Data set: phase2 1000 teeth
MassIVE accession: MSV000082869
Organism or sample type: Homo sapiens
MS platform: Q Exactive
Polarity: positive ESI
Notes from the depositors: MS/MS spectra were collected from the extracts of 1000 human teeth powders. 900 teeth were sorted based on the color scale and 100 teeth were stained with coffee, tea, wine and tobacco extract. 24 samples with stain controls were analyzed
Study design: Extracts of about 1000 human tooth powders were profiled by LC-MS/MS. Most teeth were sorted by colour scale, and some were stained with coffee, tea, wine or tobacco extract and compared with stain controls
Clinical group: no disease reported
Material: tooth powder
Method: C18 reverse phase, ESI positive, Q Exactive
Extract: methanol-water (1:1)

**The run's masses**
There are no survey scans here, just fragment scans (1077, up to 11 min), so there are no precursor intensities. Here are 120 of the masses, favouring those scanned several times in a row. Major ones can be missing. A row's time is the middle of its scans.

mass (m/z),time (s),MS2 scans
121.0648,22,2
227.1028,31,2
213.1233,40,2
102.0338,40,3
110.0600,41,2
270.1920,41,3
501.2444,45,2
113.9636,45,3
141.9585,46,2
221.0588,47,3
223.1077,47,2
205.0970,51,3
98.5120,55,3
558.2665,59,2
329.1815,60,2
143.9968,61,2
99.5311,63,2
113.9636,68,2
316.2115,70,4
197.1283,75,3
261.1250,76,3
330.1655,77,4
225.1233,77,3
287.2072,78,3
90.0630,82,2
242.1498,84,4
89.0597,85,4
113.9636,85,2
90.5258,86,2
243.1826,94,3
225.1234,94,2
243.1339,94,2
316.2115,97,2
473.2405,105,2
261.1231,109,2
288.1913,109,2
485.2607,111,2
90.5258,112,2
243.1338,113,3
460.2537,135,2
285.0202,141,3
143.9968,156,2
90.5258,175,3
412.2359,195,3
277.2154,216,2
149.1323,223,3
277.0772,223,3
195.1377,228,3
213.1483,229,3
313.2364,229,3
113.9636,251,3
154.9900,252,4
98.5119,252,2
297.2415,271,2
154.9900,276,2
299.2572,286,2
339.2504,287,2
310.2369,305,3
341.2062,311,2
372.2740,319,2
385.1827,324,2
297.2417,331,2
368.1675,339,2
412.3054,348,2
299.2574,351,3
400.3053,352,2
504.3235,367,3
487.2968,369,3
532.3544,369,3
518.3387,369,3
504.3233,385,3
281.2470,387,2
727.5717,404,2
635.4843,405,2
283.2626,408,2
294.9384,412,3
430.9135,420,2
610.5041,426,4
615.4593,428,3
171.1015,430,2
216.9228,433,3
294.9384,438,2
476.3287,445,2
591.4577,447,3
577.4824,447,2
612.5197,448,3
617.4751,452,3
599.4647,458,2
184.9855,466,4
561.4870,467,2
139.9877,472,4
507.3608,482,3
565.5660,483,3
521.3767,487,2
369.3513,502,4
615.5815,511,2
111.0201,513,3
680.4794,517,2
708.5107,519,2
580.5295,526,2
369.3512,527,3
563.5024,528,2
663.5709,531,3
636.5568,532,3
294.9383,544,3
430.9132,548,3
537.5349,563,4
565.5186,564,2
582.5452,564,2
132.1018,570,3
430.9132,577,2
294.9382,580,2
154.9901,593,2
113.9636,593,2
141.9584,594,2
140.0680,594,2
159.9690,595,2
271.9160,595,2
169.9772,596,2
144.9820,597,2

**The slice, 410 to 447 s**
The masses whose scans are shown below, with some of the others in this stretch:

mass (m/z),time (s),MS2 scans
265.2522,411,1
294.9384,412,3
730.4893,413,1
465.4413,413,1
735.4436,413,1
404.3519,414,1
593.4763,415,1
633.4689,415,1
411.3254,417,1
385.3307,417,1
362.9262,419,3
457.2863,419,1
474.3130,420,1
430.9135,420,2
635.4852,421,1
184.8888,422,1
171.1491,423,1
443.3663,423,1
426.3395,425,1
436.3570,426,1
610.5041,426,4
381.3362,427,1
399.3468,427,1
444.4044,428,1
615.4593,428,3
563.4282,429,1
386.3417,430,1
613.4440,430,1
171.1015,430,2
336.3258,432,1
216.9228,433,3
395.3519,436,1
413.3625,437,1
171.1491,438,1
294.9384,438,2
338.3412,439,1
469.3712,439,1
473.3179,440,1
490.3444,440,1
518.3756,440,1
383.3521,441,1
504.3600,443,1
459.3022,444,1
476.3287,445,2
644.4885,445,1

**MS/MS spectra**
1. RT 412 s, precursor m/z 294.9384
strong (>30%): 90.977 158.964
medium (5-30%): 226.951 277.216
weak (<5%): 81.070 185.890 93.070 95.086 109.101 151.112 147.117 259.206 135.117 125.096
Likely salt cluster ion. Confidence 0.97.

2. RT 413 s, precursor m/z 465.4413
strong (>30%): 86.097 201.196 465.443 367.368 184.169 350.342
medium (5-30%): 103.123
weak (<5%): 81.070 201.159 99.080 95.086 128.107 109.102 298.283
C29H57N2O2+; most likely C29H56N2O2 as [M+H]+. No structure assigned. Confidence 0.95.
Annotated peaks: 465.443 C29H57N2O2+ precursor; 367.368 C23H47N2O+ (C6H10O lost); 350.342 C23H44NO+; 201.196 C11H25N2O+; 184.169 C11H22NO+; 103.123 C5H15N2+; 86.097 C5H12N+

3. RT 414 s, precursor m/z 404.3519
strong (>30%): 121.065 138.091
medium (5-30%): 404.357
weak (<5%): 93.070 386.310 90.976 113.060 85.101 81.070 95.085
C26H46NO2+; most likely C26H45NO2 as [M+H]+. No structure assigned. Confidence 1.00. Class: Phenols.
Annotated peaks: 138.091 C8H12NO+; 121.065 C8H9O+

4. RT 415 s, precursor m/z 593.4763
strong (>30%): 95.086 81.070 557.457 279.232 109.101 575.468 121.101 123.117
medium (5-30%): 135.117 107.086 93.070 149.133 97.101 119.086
Ion formula probably C36H65O6+. Confidence 0.78.
Annotated peaks: 575.468 C36H63O5+ (H2O lost); 557.457 C36H61O4+ (2 H2O lost); 279.232 C18H31O2+; 149.133 C11H17+; 135.117 C10H15+; 123.117 C9H15+; 121.101 C9H13+; 119.086 C9H11+; 109.101 C8H13+; 107.086 C8H11+; 97.101 C7H13+; 95.086 C7H11+; 93.070 C7H9+; 81.070 C6H9+

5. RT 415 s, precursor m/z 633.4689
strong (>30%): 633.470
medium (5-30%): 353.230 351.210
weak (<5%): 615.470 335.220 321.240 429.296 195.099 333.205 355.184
C36H66NaO7+; most likely C36H66O7 as [M+Na]+. No structure assigned. Confidence 0.83. Class: Fatty Acyls.
Annotated peaks: 633.470 C36H66NaO7+ precursor; 429.296 C25H42NaO4+; 321.240 C18H34NaO3+; 195.099 C9H16NaO3+
Structure candidates for C36H66O7 [M+Na]+, most likely first: CCCCCCC(O)CC=CCCCCCCCC(=O)OOOC(=O)CCCCCCCC=CCC(O)CCCCCC 0.17; CCCCCC=CCC(O)C(O)CCCCCCCC(=O)OOC(=O)CCCCCCCC=CCC(O)CCCCCC (in silico) 0.13; something else 0.70

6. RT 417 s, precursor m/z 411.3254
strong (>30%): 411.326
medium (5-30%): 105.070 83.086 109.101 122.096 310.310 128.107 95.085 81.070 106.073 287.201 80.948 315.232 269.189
Ion formula probably C28H43O2+. Confidence 0.81.
Annotated peaks: 411.326 C28H43O2+ precursor; 315.232 C21H31O2+ (C7H12 lost); 287.201 C19H27O2+; 269.189 C19H25O+; 109.101 C8H13+; 105.070 C8H9+; 95.085 C7H11+; 83.086 C6H11+; 81.070 C6H9+

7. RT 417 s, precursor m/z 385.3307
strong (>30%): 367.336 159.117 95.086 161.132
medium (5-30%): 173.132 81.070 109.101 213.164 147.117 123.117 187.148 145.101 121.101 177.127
C23H45O4+; most likely C23H44O4 as [M+H]+. No structure assigned. A better scan would help confirm this. Confidence 0.78.
Annotated peaks: 187.148 C14H19+; 177.127 C12H17O+; 173.132 C13H17+; 161.132 C12H17+; 159.117 C12H15+; 147.117 C11H15+; 145.101 C11H13+; 123.117 C9H15+; 121.101 C9H13+; 109.101 C8H13+; 95.086 C7H11+; 81.070 C6H9+

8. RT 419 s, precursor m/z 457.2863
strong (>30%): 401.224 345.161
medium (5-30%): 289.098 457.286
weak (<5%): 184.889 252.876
C28H42O3P+; most likely C28H41O3P as [M+H]+. No structure assigned. Confidence 0.71.
Annotated peaks: 457.286 C28H42O3P+ precursor; 401.224 C24H34O3P+ (C4H8 lost); 345.161 C20H26O3P+; 289.098 C16H18O3P+
Structure candidates for C28H41O3P [M+H]+, most likely first: CC(C)(C)c1cc(C(C)(C)C)c2op(O)oc3c(C(C)(C)C)cc(C(C)(C)C)cc3c2c1 0.27; something else 0.73

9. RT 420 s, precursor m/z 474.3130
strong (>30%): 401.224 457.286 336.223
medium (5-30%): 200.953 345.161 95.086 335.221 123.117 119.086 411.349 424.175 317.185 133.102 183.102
Comes out with scan 8, and together they fit one molecule, C28H41O3P, as [M+H]+ there and [M+NH4]+ here. The ion is then C28H45NO3P+.
Annotated peaks: 457.286 C28H42O3P+ (NH3 lost); 401.224 C24H34O3P+ (C4H11N lost); 345.161 C20H26O3P+; 133.102 C10H13+; 123.117 C9H15+; 119.086 C9H11+; 95.086 C7H11+

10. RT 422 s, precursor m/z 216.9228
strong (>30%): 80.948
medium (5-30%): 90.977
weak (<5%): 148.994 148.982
Likely salt cluster ion: C2H2O4ClNa4+. Confidence 0.97.

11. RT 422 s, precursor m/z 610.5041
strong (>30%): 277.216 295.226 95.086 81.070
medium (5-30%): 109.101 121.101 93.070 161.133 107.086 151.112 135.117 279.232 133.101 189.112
C36H68NO6+; most likely C36H64O6 as [M+NH4]+. No structure assigned. Confidence 0.76.
Annotated peaks: 295.226 C18H31O3+; 279.232 C18H31O2+; 277.216 C18H29O2+; 189.112 C9H17O4+; 161.133 C12H17+; 151.112 C10H15O+; 135.117 C10H15+; 133.101 C10H13+; 121.101 C9H13+; 109.101 C8H13+; 107.086 C8H11+; 95.086 C7H11+; 93.070 C7H9+; 81.070 C6H9+

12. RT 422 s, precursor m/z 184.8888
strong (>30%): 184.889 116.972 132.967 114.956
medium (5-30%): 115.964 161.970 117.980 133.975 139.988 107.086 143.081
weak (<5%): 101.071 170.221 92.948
Likely inorganic or metal-containing ion. Confidence 0.80.

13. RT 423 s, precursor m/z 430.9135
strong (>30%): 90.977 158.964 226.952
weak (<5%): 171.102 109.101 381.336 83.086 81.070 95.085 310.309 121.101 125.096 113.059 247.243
Likely salt cluster ion. Confidence 0.84.

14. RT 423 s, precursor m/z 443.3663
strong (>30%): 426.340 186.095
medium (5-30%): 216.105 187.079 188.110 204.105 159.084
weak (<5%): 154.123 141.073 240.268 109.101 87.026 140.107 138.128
Neutral losses: NH3 to 426.340. Ranked ion formulas (unconfirmed): C25H51N2O2S+ 0.69. Top candidate: [M+H]+ of C25H50N2O2S. If C25H51N2O2S+: assigned ions: 426.340 C25H48NO2S+, 216.105 C10H18NO2S+, 204.105 C9H18NO2S+, 188.110 C9H18NOS+, 187.079 C9H15O2S+, 186.095 C9H16NOS+, 159.084 C8H15OS+, 154.123 C9H16NO+.

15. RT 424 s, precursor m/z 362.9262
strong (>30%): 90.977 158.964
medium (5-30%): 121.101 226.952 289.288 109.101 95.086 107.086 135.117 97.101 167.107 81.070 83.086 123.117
Likely salt cluster ion. A better scan would help confirm this. Confidence 0.78.

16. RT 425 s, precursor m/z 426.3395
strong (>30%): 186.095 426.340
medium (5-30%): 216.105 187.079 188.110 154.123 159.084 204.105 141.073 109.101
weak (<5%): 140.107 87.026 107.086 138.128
Precursor ion composition C25H48NO2S+; no structure assigned.
Annotated peaks: 426.340 C25H48NO2S+ precursor; 216.105 C10H18NO2S+; 204.105 C9H18NO2S+; 188.110 C9H18NOS+; 187.079 C9H15O2S+; 186.095 C9H16NOS+; 159.084 C8H15OS+; 154.123 C9H16NO+; 141.073 C8H13S+; 140.107 C8H14NO+; 109.101 C8H13+; 107.086 C8H11+; 87.026 C4H7S+

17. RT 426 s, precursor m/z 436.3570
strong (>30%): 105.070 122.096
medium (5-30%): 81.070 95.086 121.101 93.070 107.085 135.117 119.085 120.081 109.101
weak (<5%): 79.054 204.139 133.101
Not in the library, but it fragments like FA 18:3 amide of phenethylamine offset by +54.0470 = +C4H6. So [M+H]+ of C30H45NO.
Annotated peaks: 204.139 C13H18NO+; 135.117 C10H15+; 133.101 C10H13+; 122.096 C8H12N+; 121.101 C9H13+; 120.081 C8H10N+; 109.101 C8H13+; 107.085 C8H11+; 105.070 C8H9+; 95.086 C7H11+; 93.070 C7H9+; 81.070 C6H9+; 79.054 C6H7+

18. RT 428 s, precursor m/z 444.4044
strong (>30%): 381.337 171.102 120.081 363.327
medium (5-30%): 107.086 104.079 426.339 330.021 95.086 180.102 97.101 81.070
Ion formula probably C26H54NO4+. Confidence 0.83.
Annotated peaks: 381.337 C24H45O3+; 363.327 C24H43O2+; 171.102 C9H15O3+; 107.086 C8H11+; 97.101 C7H13+; 95.086 C7H11+; 81.070 C6H9+

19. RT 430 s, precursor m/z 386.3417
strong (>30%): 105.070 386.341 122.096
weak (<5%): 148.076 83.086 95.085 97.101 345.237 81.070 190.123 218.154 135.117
A weak lead: FA 18:1 amide of phenethylamine, C26H43NO, [M+H]+. Confidence 0.54.
Annotated peaks: 386.341 C26H44NO+ precursor; 148.076 C9H10NO+; 122.096 C8H12N+; 105.070 C8H9+; 83.086 C6H11+

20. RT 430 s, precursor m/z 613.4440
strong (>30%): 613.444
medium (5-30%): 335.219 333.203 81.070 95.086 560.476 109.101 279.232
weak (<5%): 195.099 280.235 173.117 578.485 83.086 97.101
Ion formula probably C36H62NaO6+. A better scan would help confirm this. Confidence 0.70.
Annotated peaks: 613.444 C36H62NaO6+ precursor; 335.219 C18H32NaO4+; 333.203 C18H30NaO4+; 279.232 C18H31O2+; 195.099 C9H16NaO3+; 173.117 C9H17O3+; 109.101 C8H13+; 97.101 C7H13+; 95.086 C7H11+; 83.086 C6H11+; 81.070 C6H9+

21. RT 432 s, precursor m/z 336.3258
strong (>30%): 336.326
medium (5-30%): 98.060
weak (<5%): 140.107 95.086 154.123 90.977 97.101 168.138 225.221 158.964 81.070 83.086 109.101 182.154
C22H42NO+; most likely C22H41NO as [M+H]+. No structure assigned. Confidence 0.87. Class: Pyrrolidines.
Annotated peaks: 336.326 C22H42NO+ precursor; 225.221 C15H29O+; 182.154 C11H20NO+; 168.138 C10H18NO+; 154.123 C9H16NO+; 140.107 C8H14NO+; 109.101 C8H13+; 98.060 C5H8NO+; 97.101 C7H13+; 95.086 C7H11+; 83.086 C6H11+; 81.070 C6H9+

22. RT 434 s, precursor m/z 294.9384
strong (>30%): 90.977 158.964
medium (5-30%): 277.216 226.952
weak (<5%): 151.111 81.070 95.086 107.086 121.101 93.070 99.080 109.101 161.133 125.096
Likely salt cluster ion. Confidence 0.97.

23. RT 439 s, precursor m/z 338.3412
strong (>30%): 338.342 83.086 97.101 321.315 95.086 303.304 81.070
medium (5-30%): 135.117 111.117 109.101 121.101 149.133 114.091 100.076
C22H44NO+; most likely C22H43NO as [M+H]+. No structure assigned. Confidence 0.98. Class: Fatty Acyls.
Annotated peaks: 338.342 C22H44NO+ precursor; 321.315 C22H41O+ (NH3 lost); 303.304 C22H39+ (H2O + NH3 lost); 149.133 C11H17+; 135.117 C10H15+; 121.101 C9H13+; 114.091 C6H12NO+; 111.117 C8H15+; 109.101 C8H13+; 100.076 C5H10NO+; 97.101 C7H13+; 95.086 C7H11+; 83.086 C6H11+; 81.070 C6H9+

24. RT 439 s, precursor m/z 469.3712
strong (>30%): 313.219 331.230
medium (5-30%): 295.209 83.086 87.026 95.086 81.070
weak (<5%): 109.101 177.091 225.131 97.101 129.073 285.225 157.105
Small ions: 95.086 C7H11+, 83.086 C6H11+, 81.070 C6H9+. Ranked ion formulas (unconfirmed): C28H53O3S+ 0.22.

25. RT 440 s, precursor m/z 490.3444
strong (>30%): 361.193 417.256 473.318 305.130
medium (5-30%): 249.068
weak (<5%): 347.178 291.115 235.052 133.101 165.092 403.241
Ion formula probably C29H49NO3P+. Confidence 0.78. Class: Benzene and substituted derivatives.
Annotated peaks: 473.318 C29H46O3P+ (NH3 lost); 417.256 C25H38O3P+ (C4H11N lost); 361.193 C21H30O3P+; 347.178 C20H28O3P+; 305.130 C17H22O3P+; 249.068 C13H14O3P+

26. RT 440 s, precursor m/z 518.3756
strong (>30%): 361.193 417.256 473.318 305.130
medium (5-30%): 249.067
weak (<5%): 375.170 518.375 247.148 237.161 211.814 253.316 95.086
Neutral losses: C2H7N to 473.318. Ranked ion formulas (unconfirmed): C31H53NO3P+ 0.16.

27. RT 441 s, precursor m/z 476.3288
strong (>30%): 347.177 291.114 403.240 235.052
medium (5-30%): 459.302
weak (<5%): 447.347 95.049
Tentatively bis(2,4-ditert-butylphenyl) hydrogen phosphite, CC(C)(C)c1ccc(OP(O)Oc2ccc(C(C)(C)C)cc2C(C)(C)C)c(C(C)(C)C)c1 (C28H43O3P, [M+NH4]+). Confidence 0.57.
Annotated peaks: 459.302 C28H44O3P+ (NH3 lost); 403.240 C24H36O3P+ (C4H11N lost); 347.177 C20H28O3P+; 291.114 C16H20O3P+; 235.052 C12H12O3P+
Structure candidates for C28H43O3P [M+NH4]+, most likely first: bis(2,4-ditert-butylphenyl) hydrogen phosphite, CC(C)(C)c1ccc(OP(O)Oc2ccc(C(C)(C)C)cc2C(C)(C)C)c(C(C)(C)C)c1 0.57; something else 0.43

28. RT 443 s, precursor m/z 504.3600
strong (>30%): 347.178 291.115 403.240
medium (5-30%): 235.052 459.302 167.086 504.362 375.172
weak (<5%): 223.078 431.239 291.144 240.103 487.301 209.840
Ion formula probably C30H51NO3P+. This ion alone may not settle the call. Confidence 0.71.
Annotated peaks: 504.362 C30H51NO3P+ precursor; 459.302 C28H44O3P+ (C2H7N lost); 403.240 C24H36O3P+; 347.178 C20H28O3P+; 291.115 C16H20O3P+; 235.052 C12H12O3P+; 167.086 C13H11+

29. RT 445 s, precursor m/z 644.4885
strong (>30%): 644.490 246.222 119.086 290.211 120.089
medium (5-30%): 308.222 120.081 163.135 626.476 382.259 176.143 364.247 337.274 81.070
Formula only (level 4): ion C39H66NO6+; adduct uncertain.
Annotated peaks: 644.490 C39H66NO6+ precursor; 626.476 C39H64NO5+ (H2O lost); 382.259 C21H36NO5+; 364.247 C21H34NO4+; 337.274 C21H37O3+; 308.222 C18H30NO3+; 290.211 C18H28NO2+; 246.222 C17H28N+; 176.143 C12H18N+; 163.135 C11H17N+•; 120.081 C8H10N+; 119.086 C9H11+; 81.070 C6H9+

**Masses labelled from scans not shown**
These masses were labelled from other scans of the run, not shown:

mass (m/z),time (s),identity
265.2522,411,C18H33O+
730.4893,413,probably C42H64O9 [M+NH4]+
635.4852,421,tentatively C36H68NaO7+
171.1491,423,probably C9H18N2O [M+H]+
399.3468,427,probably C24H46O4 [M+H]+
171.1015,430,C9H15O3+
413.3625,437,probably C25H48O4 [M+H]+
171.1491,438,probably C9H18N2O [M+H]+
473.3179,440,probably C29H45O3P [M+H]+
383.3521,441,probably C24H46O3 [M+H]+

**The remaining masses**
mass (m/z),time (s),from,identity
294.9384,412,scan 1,probably a salt cluster ion
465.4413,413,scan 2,probably C29H56N2O2 [M+H]+
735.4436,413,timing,probably [M+Na]+ of the molecule that gives 730.4893 (C42H64O9)
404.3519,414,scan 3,probably C26H45NO2 [M+H]+
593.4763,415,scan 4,tentatively C36H65O6+
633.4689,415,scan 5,probably C36H66O7 [M+Na]+
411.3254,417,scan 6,tentatively C28H43O2+
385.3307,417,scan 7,probably C23H44O4 [M+H]+
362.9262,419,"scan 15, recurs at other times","probably a salt cluster ion (perhaps background, or a peak's tail)"
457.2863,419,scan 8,probably C28H41O3P [M+H]+
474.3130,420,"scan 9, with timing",probably [M+NH4]+ of the molecule that gives 457.2863 (C28H41O3P)
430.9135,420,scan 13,probably a salt cluster ion
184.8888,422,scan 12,probably an inorganic or metal-containing ion
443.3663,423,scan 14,unlabelled
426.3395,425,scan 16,C25H48NO2S+
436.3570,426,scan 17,probably C30H45NO [M+H]+
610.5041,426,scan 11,probably C36H64O6 [M+NH4]+
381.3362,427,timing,probably [M+H-H2O]+ of the molecule that gives 399.3468 (C24H46O4)
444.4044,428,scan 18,tentatively C26H54NO4+
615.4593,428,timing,probably [M+Na]+ of the molecule that gives 610.5041 (C36H64O6)
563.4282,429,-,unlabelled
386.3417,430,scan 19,"tentatively FA 18:1 amide of phenethylamine, C26H43NO [M+H]+"
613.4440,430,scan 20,tentatively C36H62NaO6+
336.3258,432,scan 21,probably C22H41NO [M+H]+
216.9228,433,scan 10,probably a salt cluster ion
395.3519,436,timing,probably [M+H-H2O]+ of the molecule that gives 413.3625 (C25H48O4)
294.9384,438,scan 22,probably a salt cluster ion
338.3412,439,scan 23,probably C22H43NO [M+H]+
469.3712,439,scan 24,unlabelled
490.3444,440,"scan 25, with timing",probably [M+NH4]+ of the molecule that gives 473.3179 (C29H45O3P)
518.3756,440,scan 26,unlabelled
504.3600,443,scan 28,tentatively C30H51NO3P+
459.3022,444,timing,"probably [M+H]+ of the molecule that gives 476.3287 (C28H43O3P), usually a lab contaminant"
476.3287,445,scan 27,"tentatively bis(2,4-ditert-butylphenyl) hydrogen phosphite, C28H43O3P [M+NH4]+, usually a lab contaminant"
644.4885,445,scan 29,C39H66NO6+

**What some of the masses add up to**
- At 413 s, 2 masses probably come from one molecule, C42H64O9: 730.4893 [M+NH4]+ and 735.4436 [M+Na]+.
- At 419 s, 2 masses probably come from one molecule, C28H41O3P: 457.2863 [M+H]+ and 474.3130 [M+NH4]+.
- At 426 s, 2 masses probably come from one molecule, C36H64O6: 610.5041 [M+NH4]+ and 615.4593 [M+Na]+.
- At 427 s, 2 masses probably come from one molecule, C24H46O4: 399.3468 [M+H]+ and 381.3362 [M+H-H2O]+.
- At 437 s, 2 masses probably come from one molecule, C25H48O4: 413.3625 [M+H]+ and 395.3519 [M+H-H2O]+.
- At 440 s, 2 masses probably come from one molecule, C29H45O3P: 473.3179 [M+H]+ and 490.3444 [M+NH4]+.
- At 445 s, 2 masses probably come from one molecule, tentatively bis(2,4-ditert-butylphenyl) hydrogen phosphite (C28H43O3P), usually a lab contaminant: 476.3287 [M+NH4]+ and 459.3022 [M+H]+.